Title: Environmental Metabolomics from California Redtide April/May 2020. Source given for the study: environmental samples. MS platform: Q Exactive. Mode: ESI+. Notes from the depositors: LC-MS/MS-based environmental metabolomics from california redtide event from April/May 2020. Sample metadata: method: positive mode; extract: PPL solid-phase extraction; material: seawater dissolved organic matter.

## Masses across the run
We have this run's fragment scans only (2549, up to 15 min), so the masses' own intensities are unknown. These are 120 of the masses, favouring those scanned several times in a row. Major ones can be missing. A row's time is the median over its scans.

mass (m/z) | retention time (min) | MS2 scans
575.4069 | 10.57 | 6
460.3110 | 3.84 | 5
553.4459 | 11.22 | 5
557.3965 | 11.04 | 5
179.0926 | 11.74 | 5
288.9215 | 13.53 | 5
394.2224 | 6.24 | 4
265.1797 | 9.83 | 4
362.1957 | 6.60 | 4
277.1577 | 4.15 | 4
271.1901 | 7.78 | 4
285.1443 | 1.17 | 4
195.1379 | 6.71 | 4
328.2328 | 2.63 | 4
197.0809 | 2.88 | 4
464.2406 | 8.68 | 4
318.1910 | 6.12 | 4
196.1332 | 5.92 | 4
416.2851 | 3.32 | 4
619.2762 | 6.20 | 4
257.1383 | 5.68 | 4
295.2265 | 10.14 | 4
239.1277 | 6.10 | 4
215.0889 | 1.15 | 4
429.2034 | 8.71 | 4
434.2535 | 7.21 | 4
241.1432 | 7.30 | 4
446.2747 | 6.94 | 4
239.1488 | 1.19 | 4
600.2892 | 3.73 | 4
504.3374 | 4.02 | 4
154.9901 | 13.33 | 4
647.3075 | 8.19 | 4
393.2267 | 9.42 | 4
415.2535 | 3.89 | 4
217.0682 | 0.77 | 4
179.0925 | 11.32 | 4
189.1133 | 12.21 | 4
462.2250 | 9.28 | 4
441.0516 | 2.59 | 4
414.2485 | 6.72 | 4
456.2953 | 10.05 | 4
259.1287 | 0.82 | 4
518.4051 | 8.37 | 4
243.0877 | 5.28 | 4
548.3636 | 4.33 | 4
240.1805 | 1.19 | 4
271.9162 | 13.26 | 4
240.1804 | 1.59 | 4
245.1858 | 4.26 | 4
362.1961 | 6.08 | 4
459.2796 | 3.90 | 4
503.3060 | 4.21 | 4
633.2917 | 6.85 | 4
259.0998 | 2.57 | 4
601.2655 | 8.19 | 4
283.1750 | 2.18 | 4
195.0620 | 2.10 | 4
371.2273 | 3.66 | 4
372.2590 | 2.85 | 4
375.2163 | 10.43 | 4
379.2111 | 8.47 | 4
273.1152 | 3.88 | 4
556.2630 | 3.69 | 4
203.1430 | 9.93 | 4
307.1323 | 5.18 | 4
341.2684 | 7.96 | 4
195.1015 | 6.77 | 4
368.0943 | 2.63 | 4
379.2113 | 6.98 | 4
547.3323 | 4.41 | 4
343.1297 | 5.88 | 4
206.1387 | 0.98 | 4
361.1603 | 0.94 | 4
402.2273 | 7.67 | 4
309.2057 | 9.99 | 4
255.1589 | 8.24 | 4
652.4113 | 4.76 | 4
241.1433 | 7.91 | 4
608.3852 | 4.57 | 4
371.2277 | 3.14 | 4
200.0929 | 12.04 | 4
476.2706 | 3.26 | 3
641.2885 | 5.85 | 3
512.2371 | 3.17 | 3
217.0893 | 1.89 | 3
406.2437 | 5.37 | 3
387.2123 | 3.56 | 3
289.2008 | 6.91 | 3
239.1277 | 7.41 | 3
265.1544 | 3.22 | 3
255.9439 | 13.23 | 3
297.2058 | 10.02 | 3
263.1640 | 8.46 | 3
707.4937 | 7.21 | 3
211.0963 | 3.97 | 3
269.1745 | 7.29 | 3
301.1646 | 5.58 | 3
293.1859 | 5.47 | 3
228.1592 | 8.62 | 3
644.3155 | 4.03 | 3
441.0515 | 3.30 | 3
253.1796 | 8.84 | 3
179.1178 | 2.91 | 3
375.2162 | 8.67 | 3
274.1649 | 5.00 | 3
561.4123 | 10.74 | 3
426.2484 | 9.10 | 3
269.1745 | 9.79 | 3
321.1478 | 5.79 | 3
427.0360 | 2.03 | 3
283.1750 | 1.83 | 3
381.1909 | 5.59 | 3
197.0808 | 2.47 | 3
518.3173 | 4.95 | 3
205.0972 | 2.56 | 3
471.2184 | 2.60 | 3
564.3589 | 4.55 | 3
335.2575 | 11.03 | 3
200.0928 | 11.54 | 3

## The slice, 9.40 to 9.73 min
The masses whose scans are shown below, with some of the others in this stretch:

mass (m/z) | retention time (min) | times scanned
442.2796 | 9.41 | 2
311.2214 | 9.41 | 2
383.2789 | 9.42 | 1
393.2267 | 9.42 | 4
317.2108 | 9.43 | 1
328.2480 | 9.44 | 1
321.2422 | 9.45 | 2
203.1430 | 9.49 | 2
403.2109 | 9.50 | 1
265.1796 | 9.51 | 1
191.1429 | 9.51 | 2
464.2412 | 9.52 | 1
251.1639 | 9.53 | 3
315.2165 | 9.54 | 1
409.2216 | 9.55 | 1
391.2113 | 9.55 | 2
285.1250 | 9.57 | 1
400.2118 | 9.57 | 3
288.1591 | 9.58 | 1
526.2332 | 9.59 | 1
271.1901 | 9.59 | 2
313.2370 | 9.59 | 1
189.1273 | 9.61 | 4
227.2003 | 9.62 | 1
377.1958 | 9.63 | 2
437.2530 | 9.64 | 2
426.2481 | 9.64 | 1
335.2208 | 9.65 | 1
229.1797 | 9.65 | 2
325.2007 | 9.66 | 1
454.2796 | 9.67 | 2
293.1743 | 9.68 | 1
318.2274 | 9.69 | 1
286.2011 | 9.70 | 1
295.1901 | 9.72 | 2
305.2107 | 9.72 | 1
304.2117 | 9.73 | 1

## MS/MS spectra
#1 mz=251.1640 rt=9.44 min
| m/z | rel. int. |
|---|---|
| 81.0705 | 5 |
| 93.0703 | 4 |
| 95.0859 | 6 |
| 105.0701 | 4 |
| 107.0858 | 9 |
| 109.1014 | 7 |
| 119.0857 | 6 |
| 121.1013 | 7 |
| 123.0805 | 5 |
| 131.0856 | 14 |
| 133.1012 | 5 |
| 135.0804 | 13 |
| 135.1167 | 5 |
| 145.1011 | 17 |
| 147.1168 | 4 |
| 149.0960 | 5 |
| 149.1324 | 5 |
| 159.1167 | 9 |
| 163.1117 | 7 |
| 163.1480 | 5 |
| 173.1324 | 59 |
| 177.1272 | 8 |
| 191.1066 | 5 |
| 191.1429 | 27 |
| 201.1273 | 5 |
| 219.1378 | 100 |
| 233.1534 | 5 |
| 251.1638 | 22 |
Likely formula C15H22O3 ([M+H]+, ion C15H23O3+). Confidence 0.97.
Assigned peaks: 81.0705 C6H9+; 93.0703 C7H9+; 95.0859 C7H11+; 105.0701 C8H9+; 107.0858 C8H11+; 109.1014 C8H13+; 119.0857 C9H11+; 131.0856 C10H11+; 135.0804 C9H11O+; 135.1167 C10H15+; 145.1011 C11H13+; 147.1168 C11H15+; 149.0960 C10H13O+; 149.1324 C11H17+; 159.1167 C12H15+ (C3H8O3 lost); 163.1117 C11H15O+ (C4H8O2 lost); 163.1480 C12H19+ (C3H4O3 lost); 173.1324 C13H17+ (C2H6O3 lost); 177.1272 C12H17O+ (C3H6O2 lost); 191.1066 C12H15O2+ (C3H8O lost); 191.1429 C13H19O+ (C2H4O2 lost); 201.1273 C14H17O+; 219.1378 C14H19O2+ (CH4O lost); 233.1534 C15H21O2+ (H2O lost); 251.1638 C15H23O3+ precursor

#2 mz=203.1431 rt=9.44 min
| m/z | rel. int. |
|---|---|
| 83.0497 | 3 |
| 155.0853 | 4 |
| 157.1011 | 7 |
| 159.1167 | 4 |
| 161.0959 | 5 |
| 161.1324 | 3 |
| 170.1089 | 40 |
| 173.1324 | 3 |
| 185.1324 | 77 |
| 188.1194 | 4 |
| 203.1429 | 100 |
Ion formula C14H19O+; adduct and structure open. Confidence 1.00.
Assigned peaks: 83.0497 C5H7O+; 155.0853 C12H11+; 157.1011 C12H13+ (C2H6O lost); 159.1167 C12H15+ (C2H4O lost); 161.0959 C11H13O+ (C3H6 lost); 161.1324 C12H17+ (C2H2O lost); 170.1089 C13H14+•; 173.1324 C13H17+ (CH2O lost); 185.1324 C14H17+ (H2O lost); 203.1429 C14H19O+ precursor

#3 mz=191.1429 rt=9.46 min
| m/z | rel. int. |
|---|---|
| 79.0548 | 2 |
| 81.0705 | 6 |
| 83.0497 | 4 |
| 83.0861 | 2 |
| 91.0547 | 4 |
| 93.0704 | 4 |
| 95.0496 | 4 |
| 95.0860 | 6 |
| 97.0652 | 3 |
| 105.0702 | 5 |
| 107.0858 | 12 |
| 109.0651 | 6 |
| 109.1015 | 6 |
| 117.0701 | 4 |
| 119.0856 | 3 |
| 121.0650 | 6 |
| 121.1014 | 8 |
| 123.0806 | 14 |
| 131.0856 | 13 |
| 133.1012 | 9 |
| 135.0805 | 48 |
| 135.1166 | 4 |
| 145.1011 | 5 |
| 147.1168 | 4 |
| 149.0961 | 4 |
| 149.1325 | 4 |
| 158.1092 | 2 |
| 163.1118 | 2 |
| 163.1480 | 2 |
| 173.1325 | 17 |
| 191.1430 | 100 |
Ion formula C13H19O+; adduct and structure open. Confidence 1.00.
Assigned peaks: 79.0548 C6H7+; 81.0705 C6H9+; 83.0497 C5H7O+; 83.0861 C6H11+; 91.0547 C7H7+; 93.0704 C7H9+ (C6H10O lost); 95.0496 C6H7O+ (C7H12 lost); 95.0860 C7H11+ (C6H8O lost); 97.0652 C6H9O+ (C7H10 lost); 105.0702 C8H9+ (C5H10O lost); 107.0858 C8H11+ (C5H8O lost); 109.0651 C7H9O+ (C6H10 lost); 109.1015 C8H13+ (C5H6O lost); 117.0701 C9H9+ (C4H10O lost); 119.0856 C9H11+ (C4H8O lost); 121.0650 C8H9O+ (C5H10 lost); 131.0856 C10H11+ (C3H8O lost); 135.0805 C9H11O+ (C4H8 lost); 135.1166 C10H15+ (C3H4O lost); 145.1011 C11H13+ (C2H6O lost); 147.1168 C11H15+ (C2H4O lost); 149.0961 C10H13O+ (C3H6 lost); 149.1325 C11H17+ (C2H2O lost); 163.1118 C11H15O+ (C2H4 lost); 163.1480 C12H19+ (CO lost); 173.1325 C13H17+ (H2O lost); 191.1430 C13H19O+ precursor

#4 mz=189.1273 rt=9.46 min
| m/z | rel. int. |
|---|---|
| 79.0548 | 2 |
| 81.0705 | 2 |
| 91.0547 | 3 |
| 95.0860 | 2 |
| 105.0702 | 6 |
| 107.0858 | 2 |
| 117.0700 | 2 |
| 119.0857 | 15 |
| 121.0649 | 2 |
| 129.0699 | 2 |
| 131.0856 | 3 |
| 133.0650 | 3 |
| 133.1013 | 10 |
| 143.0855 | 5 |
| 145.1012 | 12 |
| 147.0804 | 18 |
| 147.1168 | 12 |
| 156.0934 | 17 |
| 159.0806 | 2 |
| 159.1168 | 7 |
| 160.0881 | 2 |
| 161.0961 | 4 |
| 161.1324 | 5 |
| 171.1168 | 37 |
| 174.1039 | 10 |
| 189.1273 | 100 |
Ion formula C13H17O+; adduct and structure open. Confidence 1.00.
Assigned peaks: 79.0548 C6H7+; 81.0705 C6H9+; 91.0547 C7H7+ (C6H10O lost); 95.0860 C7H11+ (C6H6O lost); 105.0702 C8H9+ (C5H8O lost); 107.0858 C8H11+ (C5H6O lost); 117.0700 C9H9+ (C4H8O lost); 119.0857 C9H11+ (C4H6O lost); 121.0649 C8H9O+ (C5H8 lost); 129.0699 C10H9+ (C3H8O lost); 131.0856 C10H11+ (C3H6O lost); 133.0650 C9H9O+ (C4H8 lost); 143.0855 C11H11+ (C2H6O lost); 145.1012 C11H13+ (C2H4O lost); 147.0804 C10H11O+ (C3H6 lost); 147.1168 C11H15+ (C2H2O lost); 156.0934 C12H12+•; 159.0806 C11H11O+ (C2H6 lost); 159.1168 C12H15+ (CH2O lost); 161.0961 C11H13O+ (C2H4 lost); 161.1324 C12H17+ (CO lost); 171.1168 C13H15+ (H2O lost); 174.1039 C12H14O+•; 189.1273 C13H17O+ precursor

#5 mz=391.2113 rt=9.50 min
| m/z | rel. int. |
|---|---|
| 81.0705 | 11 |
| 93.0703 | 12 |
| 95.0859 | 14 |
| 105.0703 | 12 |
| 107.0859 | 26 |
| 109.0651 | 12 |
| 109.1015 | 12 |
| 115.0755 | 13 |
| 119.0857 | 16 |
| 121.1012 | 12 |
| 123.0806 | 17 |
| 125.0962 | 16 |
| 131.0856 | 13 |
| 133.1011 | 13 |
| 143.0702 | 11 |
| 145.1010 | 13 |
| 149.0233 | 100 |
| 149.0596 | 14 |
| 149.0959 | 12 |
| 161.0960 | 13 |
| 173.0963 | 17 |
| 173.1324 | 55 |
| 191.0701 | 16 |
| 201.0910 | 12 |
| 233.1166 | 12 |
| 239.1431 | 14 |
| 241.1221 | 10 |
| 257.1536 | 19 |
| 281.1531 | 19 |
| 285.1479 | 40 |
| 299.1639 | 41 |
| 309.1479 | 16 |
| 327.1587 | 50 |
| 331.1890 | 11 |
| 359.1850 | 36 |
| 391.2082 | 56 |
Neutral losses: CH4O to 359.1850. Formula candidates: C22H31O6+, score 0.85. Under C22H31O6+: fragment formulas: 359.1850 C21H27O5+, 327.1587 C20H23O4+, 299.1639 C19H23O3+, 281.1531 C19H21O2+, 257.1536 C17H21O2+, 241.1221 C16H17O2+, 239.1431 C17H19O+, 233.1166 C14H17O3+, 201.0910 C13H13O2+, 191.0701 C11H11O3+, 173.1324 C13H17+, 173.0963 C12H13O+, 161.0960 C11H13O+, 149.0959 C10H13O+, 149.0596 C9H9O2+, 149.0233 C8H5O3+, 145.1010 C11H13+, 143.0702 C7H11O3+, 131.0856 C10H11+, 125.0962 C8H13O+, 119.0857 C9H11+, 115.0755 C6H11O2+, 109.1015 C8H13+, 109.0651 C7H9O+, 107.0859 C8H11+, 105.0703 C8H9+, 95.0859 C7H11+, 93.0703 C7H9+, 81.0705 C6H9+. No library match.

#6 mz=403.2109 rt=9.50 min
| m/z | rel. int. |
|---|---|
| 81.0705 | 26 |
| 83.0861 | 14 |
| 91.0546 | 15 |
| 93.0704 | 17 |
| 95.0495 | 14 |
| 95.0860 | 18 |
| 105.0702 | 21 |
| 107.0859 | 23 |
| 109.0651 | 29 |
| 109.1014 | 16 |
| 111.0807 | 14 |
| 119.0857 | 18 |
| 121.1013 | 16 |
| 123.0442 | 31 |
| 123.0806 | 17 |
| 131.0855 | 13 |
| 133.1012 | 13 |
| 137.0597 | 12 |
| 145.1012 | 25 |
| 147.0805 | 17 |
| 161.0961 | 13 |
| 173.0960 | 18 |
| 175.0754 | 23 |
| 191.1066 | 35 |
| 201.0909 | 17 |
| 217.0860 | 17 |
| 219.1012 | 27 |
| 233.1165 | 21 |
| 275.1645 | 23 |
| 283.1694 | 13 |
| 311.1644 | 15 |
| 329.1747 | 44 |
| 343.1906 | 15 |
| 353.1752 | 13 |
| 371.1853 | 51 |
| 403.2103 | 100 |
Ion formula C23H31O6+; adduct and structure open. Confidence 0.99.
Assigned peaks: 81.0705 C6H9+; 83.0861 C6H11+; 91.0546 C7H7+; 93.0704 C7H9+; 95.0495 C6H7O+; 95.0860 C7H11+; 105.0702 C8H9+; 107.0859 C8H11+; 109.0651 C7H9O+; 109.1014 C8H13+; 111.0807 C7H11O+; 119.0857 C9H11+; 123.0442 C7H7O2+; 131.0855 C10H11+; 137.0597 C8H9O2+; 145.1012 C11H13+; 147.0805 C10H11O+; 161.0961 C11H13O+; 173.0960 C12H13O+; 175.0754 C11H11O2+; 191.1066 C12H15O2+; 201.0909 C13H13O2+; 217.0860 C13H13O3+; 219.1012 C13H15O3+; 233.1165 C14H17O3+; 275.1645 C17H23O3+; 283.1694 C19H23O2+; 311.1644 C20H23O3+ (C3H8O3 lost); 329.1747 C20H25O4+ (C3H6O2 lost); 343.1906 C21H27O4+ (C2H4O2 lost); 353.1752 C22H25O4+; 371.1853 C22H27O5+ (CH4O lost); 403.2103 C23H31O6+ precursor

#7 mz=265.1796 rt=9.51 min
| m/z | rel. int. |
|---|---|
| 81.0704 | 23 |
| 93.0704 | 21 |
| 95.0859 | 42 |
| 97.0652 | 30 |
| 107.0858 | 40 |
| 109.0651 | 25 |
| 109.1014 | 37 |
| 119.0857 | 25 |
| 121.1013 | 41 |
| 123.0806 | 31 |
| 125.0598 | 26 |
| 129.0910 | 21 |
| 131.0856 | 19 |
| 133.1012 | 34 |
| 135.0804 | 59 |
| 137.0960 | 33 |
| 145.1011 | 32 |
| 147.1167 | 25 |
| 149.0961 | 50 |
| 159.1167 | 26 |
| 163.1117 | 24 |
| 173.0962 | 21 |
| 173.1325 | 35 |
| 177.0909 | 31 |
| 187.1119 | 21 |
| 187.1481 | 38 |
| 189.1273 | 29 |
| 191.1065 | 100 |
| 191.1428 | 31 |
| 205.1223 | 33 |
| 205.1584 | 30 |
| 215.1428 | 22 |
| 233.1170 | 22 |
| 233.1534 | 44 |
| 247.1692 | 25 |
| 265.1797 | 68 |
Ion formula C16H25O3+; adduct and structure open. Confidence 1.00.
Assigned peaks: 81.0704 C6H9+; 93.0704 C7H9+; 95.0859 C7H11+; 97.0652 C6H9O+; 107.0858 C8H11+; 109.0651 C7H9O+; 109.1014 C8H13+; 119.0857 C9H11+; 125.0598 C7H9O2+; 129.0910 C7H13O2+; 131.0856 C10H11+; 135.0804 C9H11O+; 137.0960 C9H13O+; 145.1011 C11H13+; 147.1167 C11H15+; 149.0961 C10H13O+; 159.1167 C12H15+; 163.1117 C11H15O+; 173.1325 C13H17+ (C3H8O3 lost); 177.0909 C11H13O2+ (C5H12O lost); 187.1119 C13H15O+; 187.1481 C14H19+ (C2H6O3 lost); 189.1273 C13H17O+ (C3H8O2 lost); 191.1065 C12H15O2+ (C4H10O lost); 191.1428 C13H19O+ (C3H6O2 lost); 205.1223 C13H17O2+ (C3H8O lost); 205.1584 C14H21O+ (C2H4O2 lost); 215.1428 C15H19O+; 233.1534 C15H21O2+ (CH4O lost); 247.1692 C16H23O2+ (H2O lost); 265.1797 C16H25O3+ precursor

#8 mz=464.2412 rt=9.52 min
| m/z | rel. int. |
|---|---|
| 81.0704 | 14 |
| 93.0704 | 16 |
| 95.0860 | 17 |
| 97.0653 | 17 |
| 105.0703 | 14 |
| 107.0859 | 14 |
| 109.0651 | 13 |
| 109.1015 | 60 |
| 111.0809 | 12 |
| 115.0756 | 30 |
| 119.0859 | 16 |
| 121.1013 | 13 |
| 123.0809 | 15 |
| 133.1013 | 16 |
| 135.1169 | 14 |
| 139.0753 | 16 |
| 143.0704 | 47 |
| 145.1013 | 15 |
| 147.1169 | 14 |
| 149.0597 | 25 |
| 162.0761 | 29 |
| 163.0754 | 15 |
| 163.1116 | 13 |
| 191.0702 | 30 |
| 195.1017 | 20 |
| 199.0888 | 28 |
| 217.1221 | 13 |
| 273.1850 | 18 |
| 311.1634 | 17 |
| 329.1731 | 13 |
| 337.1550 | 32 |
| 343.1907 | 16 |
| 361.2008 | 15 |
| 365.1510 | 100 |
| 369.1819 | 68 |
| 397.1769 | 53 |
By mass alone: 163.1116 C11H15O+, 162.0761 C6H12NO4+, 147.1169 C11H15+, 145.1013 C11H13+, 143.0704 C7H11O3+, 135.1169 C10H15+, 119.0859 C9H11+, 115.0756 C6H11O2+, 111.0809 C7H11O+, 109.1015 C8H13+, 109.0651 C7H9O+, 107.0859 C8H11+, 105.0703 C8H9+, 97.0653 C6H9O+, 95.0860 C7H11+, 93.0704 C7H9+, 81.0704 C6H9+. No formula scored well. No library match.

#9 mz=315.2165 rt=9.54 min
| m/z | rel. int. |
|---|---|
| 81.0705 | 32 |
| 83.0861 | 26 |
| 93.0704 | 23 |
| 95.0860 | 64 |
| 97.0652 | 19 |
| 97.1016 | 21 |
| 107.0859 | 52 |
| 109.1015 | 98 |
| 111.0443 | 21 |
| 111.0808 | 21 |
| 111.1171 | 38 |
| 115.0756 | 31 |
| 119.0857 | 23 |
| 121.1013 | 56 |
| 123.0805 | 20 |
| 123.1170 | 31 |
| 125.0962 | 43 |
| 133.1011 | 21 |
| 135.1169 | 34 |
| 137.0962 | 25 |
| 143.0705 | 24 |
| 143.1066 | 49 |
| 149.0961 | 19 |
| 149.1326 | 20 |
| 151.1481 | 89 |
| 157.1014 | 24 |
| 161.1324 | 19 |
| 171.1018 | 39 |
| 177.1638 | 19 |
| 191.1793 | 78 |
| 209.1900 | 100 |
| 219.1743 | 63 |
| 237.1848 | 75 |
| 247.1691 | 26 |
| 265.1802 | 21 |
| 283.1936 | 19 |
Likely formula C17H30O5 ([M+H]+, ion C17H31O5+). Confidence 0.90.
Assigned peaks: 81.0705 C6H9+; 83.0861 C6H11+; 93.0704 C7H9+; 95.0860 C7H11+; 97.0652 C6H9O+; 97.1016 C7H13+; 107.0859 C8H11+; 109.1015 C8H13+; 111.0443 C6H7O2+; 111.0808 C7H11O+; 111.1171 C8H15+; 115.0756 C6H11O2+; 119.0857 C9H11+; 123.1170 C9H15+; 125.0962 C8H13O+; 135.1169 C10H15+; 137.0962 C9H13O+; 143.0705 C7H11O3+; 143.1066 C8H15O2+; 149.0961 C10H13O+; 149.1326 C11H17+; 151.1481 C11H19+; 157.1014 C12H13+; 161.1324 C12H17+; 171.1018 C9H15O3+; 177.1638 C13H21+; 191.1793 C14H23+; 209.1900 C14H25O+; 219.1743 C15H23O+; 237.1848 C15H25O2+ (C2H6O3 lost); 247.1691 C16H23O2+; 265.1802 C16H25O3+

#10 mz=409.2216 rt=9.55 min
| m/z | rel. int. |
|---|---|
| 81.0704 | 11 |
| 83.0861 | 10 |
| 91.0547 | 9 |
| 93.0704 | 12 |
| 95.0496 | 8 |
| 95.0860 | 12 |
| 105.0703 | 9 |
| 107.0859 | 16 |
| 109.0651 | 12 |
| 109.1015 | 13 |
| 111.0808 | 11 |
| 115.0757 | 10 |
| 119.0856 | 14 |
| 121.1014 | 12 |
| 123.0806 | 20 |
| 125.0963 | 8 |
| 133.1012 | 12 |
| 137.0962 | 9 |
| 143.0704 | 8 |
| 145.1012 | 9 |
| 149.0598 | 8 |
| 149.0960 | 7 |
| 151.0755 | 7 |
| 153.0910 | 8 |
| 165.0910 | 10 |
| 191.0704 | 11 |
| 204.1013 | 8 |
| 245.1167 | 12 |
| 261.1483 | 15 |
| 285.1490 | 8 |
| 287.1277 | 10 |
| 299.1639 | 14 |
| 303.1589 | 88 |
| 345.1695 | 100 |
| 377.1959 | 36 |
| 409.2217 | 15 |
Likely formula C22H32O7 ([M+H]+, ion C22H33O7+). Confidence 0.88.
Assigned peaks: 81.0704 C6H9+; 83.0861 C6H11+; 91.0547 C7H7+; 93.0704 C7H9+; 95.0496 C6H7O+; 95.0860 C7H11+; 105.0703 C8H9+; 107.0859 C8H11+; 109.0651 C7H9O+; 109.1015 C8H13+; 111.0808 C7H11O+; 115.0757 C6H11O2+; 119.0856 C9H11+; 125.0963 C8H13O+; 137.0962 C9H13O+; 143.0704 C7H11O3+; 145.1012 C11H13+; 149.0598 C9H9O2+; 149.0960 C10H13O+; 151.0755 C9H11O2+; 153.0910 C9H13O2+; 165.0910 C10H13O2+; 191.0704 C11H11O3+; 245.1167 C15H17O3+; 261.1483 C16H21O3+; 299.1639 C19H23O3+; 303.1589 C18H23O4+; 345.1695 C20H25O5+; 377.1959 C21H29O6+ (CH4O lost); 409.2217 C22H33O7+ precursor

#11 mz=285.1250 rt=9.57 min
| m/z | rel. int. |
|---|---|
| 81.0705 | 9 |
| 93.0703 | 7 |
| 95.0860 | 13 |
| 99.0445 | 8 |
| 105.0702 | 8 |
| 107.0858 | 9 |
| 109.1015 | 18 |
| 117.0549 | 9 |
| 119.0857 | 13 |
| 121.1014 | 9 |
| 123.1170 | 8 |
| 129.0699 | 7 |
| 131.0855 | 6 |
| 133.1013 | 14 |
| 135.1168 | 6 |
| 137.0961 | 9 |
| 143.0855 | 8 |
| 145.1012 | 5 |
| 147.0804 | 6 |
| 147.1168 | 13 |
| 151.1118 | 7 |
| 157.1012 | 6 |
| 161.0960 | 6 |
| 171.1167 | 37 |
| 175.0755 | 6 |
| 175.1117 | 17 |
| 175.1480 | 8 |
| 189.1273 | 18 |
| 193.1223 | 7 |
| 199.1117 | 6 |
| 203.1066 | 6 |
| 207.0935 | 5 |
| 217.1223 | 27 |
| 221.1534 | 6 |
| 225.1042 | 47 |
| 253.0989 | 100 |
Best ion formula, uncertain: C15H22ClO3+. Confidence 0.64.
Assigned peaks: 81.0705 C6H9+; 93.0703 C7H9+; 95.0860 C7H11+; 99.0445 C5H7O2+; 105.0702 C8H9+; 107.0858 C8H11+; 109.1015 C8H13+; 117.0549 C5H9O3+; 119.0857 C9H11+; 123.1170 C9H15+; 129.0699 C10H9+; 131.0855 C10H11+; 135.1168 C10H15+; 137.0961 C9H13O+; 143.0855 C11H11+; 145.1012 C11H13+; 147.0804 C10H11O+; 147.1168 C11H15+; 151.1118 C10H15O+; 157.1012 C12H13+; 161.0960 C11H13O+; 171.1167 C13H15+; 175.1117 C12H15O+; 175.1480 C13H19+; 189.1273 C13H17O+ (C2H5ClO2 lost); 193.1223 C12H17O2+ (C3H5ClO lost); 199.1117 C14H15O+; 203.1066 C13H15O2+; 207.0935 C13H16Cl+ (C2H6O3 lost); 217.1223 C14H17O2+; 221.1534 C14H21O2+ (CHClO lost); 225.1042 C13H18ClO+ (C2H4O2 lost); 253.0989 C14H18ClO2+ (CH4O lost)

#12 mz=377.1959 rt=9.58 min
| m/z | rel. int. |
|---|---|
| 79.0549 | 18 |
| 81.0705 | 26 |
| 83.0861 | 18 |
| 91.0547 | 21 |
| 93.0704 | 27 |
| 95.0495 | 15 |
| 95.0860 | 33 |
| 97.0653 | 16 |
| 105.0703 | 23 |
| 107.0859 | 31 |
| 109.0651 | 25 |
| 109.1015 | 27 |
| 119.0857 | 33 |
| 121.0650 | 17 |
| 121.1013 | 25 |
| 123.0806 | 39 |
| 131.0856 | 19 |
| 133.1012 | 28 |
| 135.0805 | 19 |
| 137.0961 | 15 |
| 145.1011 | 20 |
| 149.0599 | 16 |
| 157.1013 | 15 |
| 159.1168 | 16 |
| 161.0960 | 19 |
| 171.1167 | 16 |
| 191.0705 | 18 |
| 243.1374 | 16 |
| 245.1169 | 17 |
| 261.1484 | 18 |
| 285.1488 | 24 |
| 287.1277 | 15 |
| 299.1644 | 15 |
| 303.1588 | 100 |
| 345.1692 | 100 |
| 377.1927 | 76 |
Formula candidates: C21H29O6+, score 0.81. Top candidate: [M+H]+ of C21H28O6. Under C21H29O6+: fragments: 345.1692 C20H25O5+, 303.1588 C18H23O4+, 299.1644 C19H23O3+, 287.1277 C17H19O4+, 285.1488 C18H21O3+, 261.1484 C16H21O3+, 245.1169 C15H17O3+, 243.1374 C16H19O2+, 191.0705 C11H11O3+, 171.1167 C13H15+, 161.0960 C11H13O+, 159.1168 C12H15+, 157.1013 C12H13+, 149.0599 C9H9O2+, 145.1011 C11H13+, 137.0961 C9H13O+, 135.0805 C9H11O+, 131.0856 C10H11+, 121.0650 C8H9O+, 119.0857 C9H11+, 109.1015 C8H13+, 109.0651 C7H9O+, 107.0859 C8H11+, 105.0703 C8H9+, 97.0653 C6H9O+, 95.0860 C7H11+, 95.0495 C6H7O+, 93.0704 C7H9+, 91.0547 C7H7+, 83.0861 C6H11+, 81.0705 C6H9+, 79.0549 C6H7+. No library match.

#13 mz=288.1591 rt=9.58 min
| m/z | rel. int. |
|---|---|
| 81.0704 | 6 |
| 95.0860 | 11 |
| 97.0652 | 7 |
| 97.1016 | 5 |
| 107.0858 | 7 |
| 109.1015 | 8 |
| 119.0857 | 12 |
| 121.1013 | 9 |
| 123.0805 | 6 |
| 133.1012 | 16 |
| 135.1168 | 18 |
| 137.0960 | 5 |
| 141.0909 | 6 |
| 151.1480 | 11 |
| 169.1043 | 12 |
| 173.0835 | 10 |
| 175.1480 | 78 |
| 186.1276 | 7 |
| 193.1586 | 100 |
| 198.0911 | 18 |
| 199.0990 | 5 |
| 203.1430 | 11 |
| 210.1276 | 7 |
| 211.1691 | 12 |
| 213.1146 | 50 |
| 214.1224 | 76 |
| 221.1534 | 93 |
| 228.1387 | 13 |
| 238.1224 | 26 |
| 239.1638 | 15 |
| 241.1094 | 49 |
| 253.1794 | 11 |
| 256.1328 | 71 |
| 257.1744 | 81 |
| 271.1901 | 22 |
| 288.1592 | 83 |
Likely formula C17H21NO3 ([M+H]+, ion C17H22NO3+). Confidence 0.83.
Assigned peaks: 81.0704 C6H9+; 95.0860 C7H11+; 97.0652 C6H9O+; 97.1016 C7H13+; 107.0858 C8H11+; 109.1015 C8H13+; 119.0857 C9H11+; 135.1168 C10H15+; 137.0960 C9H13O+; 141.0909 C8H13O2+; 151.1480 C11H19+; 175.1480 C13H19+; 186.1276 C13H16N+; 198.0911 C13H12NO+ (C4H10O2 lost); 203.1430 C14H19O+ (C3H3NO2 lost); 210.1276 C15H16N+ (C2H6O3 lost); 213.1146 C14H15NO+•; 214.1224 C14H16NO+ (C3H6O2 lost); 221.1534 C14H21O2+ (C3HNO lost); 228.1387 C15H18NO+ (C2H4O2 lost); 238.1224 C16H16NO+; 241.1094 C15H15NO2+•; 256.1328 C16H18NO2+ (CH4O lost); 288.1592 C17H22NO3+ precursor

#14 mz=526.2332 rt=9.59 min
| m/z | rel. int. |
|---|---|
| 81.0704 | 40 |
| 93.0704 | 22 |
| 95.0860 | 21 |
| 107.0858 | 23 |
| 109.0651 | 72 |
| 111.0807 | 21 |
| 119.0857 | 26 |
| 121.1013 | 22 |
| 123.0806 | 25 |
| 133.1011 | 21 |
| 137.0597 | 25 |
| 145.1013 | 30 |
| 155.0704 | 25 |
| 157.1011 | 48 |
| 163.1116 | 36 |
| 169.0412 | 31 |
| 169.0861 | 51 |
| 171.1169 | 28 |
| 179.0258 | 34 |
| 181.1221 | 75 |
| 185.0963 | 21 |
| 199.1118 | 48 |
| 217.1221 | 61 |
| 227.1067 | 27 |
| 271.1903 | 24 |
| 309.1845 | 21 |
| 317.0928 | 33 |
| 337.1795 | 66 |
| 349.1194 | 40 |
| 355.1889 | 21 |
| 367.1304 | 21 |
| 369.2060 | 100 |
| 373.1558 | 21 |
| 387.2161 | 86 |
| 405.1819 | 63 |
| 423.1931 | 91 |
By mass alone: 171.1169 C13H15+, 169.0861 C9H13O3+, 163.1116 C11H15O+, 157.1011 C12H13+, 155.0704 C8H11O3+, 145.1013 C11H13+, 119.0857 C9H11+, 111.0807 C7H11O+, 109.0651 C7H9O+, 107.0858 C8H11+, 95.0860 C7H11+, 93.0704 C7H9+, 81.0704 C6H9+. Formula candidates: C31H32N3O5+, score 0.42. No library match.

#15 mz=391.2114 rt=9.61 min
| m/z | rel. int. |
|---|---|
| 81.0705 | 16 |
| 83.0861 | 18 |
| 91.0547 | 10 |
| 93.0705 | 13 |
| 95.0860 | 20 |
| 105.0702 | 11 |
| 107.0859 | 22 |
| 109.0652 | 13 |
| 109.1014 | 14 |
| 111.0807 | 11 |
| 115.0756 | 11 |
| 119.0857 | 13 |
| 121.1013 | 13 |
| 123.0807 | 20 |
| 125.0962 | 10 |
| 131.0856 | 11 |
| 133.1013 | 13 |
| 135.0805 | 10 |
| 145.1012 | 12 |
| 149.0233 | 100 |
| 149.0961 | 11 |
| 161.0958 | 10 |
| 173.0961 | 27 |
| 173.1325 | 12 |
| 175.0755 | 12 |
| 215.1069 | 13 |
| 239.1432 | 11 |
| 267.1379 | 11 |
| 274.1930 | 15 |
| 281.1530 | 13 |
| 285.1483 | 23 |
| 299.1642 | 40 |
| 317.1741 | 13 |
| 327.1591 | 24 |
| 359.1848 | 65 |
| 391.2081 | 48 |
Likely formula C22H30O6 ([M+H]+, ion C22H31O6+). Confidence 0.78.
Assigned peaks: 81.0705 C6H9+; 83.0861 C6H11+; 91.0547 C7H7+; 93.0705 C7H9+; 95.0860 C7H11+; 105.0702 C8H9+; 107.0859 C8H11+; 109.0652 C7H9O+; 109.1014 C8H13+; 111.0807 C7H11O+; 115.0756 C6H11O2+; 119.0857 C9H11+; 125.0962 C8H13O+; 131.0856 C10H11+; 135.0805 C9H11O+; 145.1012 C11H13+; 149.0233 C8H5O3+; 149.0961 C10H13O+; 161.0958 C11H13O+; 173.0961 C12H13O+; 173.1325 C13H17+; 175.0755 C11H11O2+; 215.1069 C14H15O2+; 239.1432 C17H19O+; 274.1930 C18H26O2+•; 281.1530 C19H21O2+; 285.1483 C18H21O3+; 299.1642 C19H23O3+ (C3H8O3 lost); 327.1591 C20H23O4+; 359.1848 C21H27O5+ (CH4O lost); 391.2081 C22H31O6+ precursor

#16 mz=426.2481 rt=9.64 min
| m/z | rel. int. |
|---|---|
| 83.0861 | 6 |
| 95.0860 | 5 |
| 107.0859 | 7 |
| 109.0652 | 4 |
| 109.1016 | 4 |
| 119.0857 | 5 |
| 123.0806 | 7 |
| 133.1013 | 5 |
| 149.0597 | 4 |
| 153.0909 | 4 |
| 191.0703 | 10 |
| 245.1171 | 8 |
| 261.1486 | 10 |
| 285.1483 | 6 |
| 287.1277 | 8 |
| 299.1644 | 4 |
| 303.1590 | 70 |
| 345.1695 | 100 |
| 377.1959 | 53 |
Likely formula C22H32O7 ([M+NH4]+, ion C22H36NO7+). Confidence 0.88.
Assigned peaks: 83.0861 C6H11+; 95.0860 C7H11+; 107.0859 C8H11+; 109.0652 C7H9O+; 109.1016 C8H13+; 119.0857 C9H11+; 149.0597 C9H9O2+; 153.0909 C9H13O2+; 191.0703 C11H11O3+; 261.1486 C16H21O3+; 299.1644 C19H23O3+; 345.1695 C20H25O5+; 377.1959 C21H29O6+

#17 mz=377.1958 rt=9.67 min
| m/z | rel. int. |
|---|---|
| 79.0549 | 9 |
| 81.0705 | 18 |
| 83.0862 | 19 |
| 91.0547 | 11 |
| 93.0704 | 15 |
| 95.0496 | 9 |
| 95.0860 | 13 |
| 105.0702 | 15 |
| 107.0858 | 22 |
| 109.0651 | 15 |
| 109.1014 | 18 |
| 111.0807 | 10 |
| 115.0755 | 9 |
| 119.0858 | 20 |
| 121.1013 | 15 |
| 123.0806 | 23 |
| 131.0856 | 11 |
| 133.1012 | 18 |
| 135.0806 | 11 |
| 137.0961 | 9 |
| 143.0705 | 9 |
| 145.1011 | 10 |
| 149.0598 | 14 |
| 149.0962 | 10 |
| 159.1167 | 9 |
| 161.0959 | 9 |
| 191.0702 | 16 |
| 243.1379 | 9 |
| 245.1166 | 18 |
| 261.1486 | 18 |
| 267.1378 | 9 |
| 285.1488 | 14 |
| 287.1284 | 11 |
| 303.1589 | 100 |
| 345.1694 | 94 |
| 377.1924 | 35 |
Likely formula C21H28O6 ([M+H]+, ion C21H29O6+). Confidence 0.85.
Assigned peaks: 79.0549 C6H7+; 81.0705 C6H9+; 83.0862 C6H11+; 91.0547 C7H7+; 93.0704 C7H9+; 95.0496 C6H7O+; 95.0860 C7H11+; 105.0702 C8H9+; 107.0858 C8H11+; 109.0651 C7H9O+; 109.1014 C8H13+; 111.0807 C7H11O+; 115.0755 C6H11O2+; 119.0858 C9H11+; 131.0856 C10H11+; 135.0806 C9H11O+; 137.0961 C9H13O+; 143.0705 C7H11O3+; 145.1011 C11H13+; 149.0598 C9H9O2+; 149.0962 C10H13O+; 159.1167 C12H15+; 161.0959 C11H13O+; 191.0702 C11H11O3+; 243.1379 C16H19O2+; 245.1166 C15H17O3+; 261.1486 C16H21O3+; 267.1378 C18H19O2+; 285.1488 C18H21O3+ (C3H8O3 lost); 287.1284 C17H19O4+ (C4H10O2 lost); 303.1589 C18H23O4+ (C3H6O2 lost); 345.1694 C20H25O5+ (CH4O lost); 377.1924 C21H29O6+ precursor

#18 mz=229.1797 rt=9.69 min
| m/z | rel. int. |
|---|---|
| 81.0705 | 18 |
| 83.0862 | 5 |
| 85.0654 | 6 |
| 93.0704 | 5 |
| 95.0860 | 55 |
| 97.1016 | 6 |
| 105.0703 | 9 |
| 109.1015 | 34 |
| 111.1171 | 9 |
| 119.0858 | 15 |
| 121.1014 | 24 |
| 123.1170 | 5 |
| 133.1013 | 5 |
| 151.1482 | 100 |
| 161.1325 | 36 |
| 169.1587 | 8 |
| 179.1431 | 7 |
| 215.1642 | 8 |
Likely formula C13H24O3 ([M+H]+, ion C13H25O3+). Confidence 0.96.
Assigned peaks: 81.0705 C6H9+; 83.0862 C6H11+; 85.0654 C5H9O+; 93.0704 C7H9+; 95.0860 C7H11+; 97.1016 C7H13+; 105.0703 C8H9+; 109.1015 C8H13+; 111.1171 C8H15+; 119.0858 C9H11+; 123.1170 C9H15+; 151.1482 C11H19+ (C2H6O3 lost); 161.1325 C12H17+; 169.1587 C11H21O+ (C2H4O2 lost); 179.1431 C12H19O+; 215.1642 C12H23O3+ (CH2 lost)

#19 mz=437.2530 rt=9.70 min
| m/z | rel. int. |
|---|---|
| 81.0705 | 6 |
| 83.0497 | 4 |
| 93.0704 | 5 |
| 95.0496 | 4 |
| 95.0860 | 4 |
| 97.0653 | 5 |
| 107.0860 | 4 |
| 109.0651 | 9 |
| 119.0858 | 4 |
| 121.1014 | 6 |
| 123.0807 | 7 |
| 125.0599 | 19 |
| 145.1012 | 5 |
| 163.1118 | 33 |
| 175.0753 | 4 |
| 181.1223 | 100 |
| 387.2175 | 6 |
Likely formula C24H36O7 ([M+H]+, ion C24H37O7+). Confidence 0.72.
Assigned peaks: 81.0705 C6H9+; 83.0497 C5H7O+; 93.0704 C7H9+; 95.0496 C6H7O+; 95.0860 C7H11+; 97.0653 C6H9O+; 107.0860 C8H11+; 109.0651 C7H9O+; 119.0858 C9H11+; 125.0599 C7H9O2+; 145.1012 C11H13+; 163.1118 C11H15O+; 175.0753 C11H11O2+; 181.1223 C11H17O2+; 387.2175 C23H31O5+

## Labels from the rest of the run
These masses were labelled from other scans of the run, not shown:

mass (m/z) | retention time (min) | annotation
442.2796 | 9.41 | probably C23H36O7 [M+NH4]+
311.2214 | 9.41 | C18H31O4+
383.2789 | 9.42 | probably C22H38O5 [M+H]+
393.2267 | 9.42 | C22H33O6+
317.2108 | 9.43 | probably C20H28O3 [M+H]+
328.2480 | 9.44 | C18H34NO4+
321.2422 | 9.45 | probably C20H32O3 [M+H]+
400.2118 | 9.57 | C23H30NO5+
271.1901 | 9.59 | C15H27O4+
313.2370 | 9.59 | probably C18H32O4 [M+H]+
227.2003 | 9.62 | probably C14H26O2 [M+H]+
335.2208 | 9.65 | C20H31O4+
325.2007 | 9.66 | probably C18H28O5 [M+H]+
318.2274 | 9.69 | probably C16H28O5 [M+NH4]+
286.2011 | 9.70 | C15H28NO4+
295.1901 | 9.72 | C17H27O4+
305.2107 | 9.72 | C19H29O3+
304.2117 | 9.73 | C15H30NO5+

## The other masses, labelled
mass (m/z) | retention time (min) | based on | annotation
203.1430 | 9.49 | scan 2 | C14H19O+
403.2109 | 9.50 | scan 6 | C23H31O6+
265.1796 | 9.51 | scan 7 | C16H25O3+
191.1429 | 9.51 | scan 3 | C13H19O+
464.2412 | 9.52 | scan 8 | unlabelled
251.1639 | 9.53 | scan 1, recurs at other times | probably C15H22O3 [M+H]+ (perhaps background, or a peak's tail)
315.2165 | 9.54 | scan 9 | probably C17H30O5 [M+H]+
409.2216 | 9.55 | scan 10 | probably C22H32O7 [M+H]+
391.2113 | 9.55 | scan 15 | probably C22H30O6 [M+H]+
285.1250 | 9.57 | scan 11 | tentatively C15H22ClO3+
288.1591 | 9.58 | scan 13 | probably C17H21NO3 [M+H]+
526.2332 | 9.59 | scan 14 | unlabelled
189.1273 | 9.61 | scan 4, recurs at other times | C13H17O+ (perhaps background, or a peak's tail)
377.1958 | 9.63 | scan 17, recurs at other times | probably C21H28O6 [M+H]+ (perhaps background, or a peak's tail)
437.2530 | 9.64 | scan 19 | probably C24H36O7 [M+H]+
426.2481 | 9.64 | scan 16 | probably C22H32O7 [M+NH4]+
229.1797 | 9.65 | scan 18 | probably C13H24O3 [M+H]+
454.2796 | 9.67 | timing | probably [M+NH4]+ of the molecule that gives 437.2530 (C24H36O7)
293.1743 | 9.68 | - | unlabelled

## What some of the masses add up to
- At 9.64 min, 2 masses probably come from one molecule, C24H36O7: 437.2530 [M+H]+ and 454.2796 [M+NH4]+.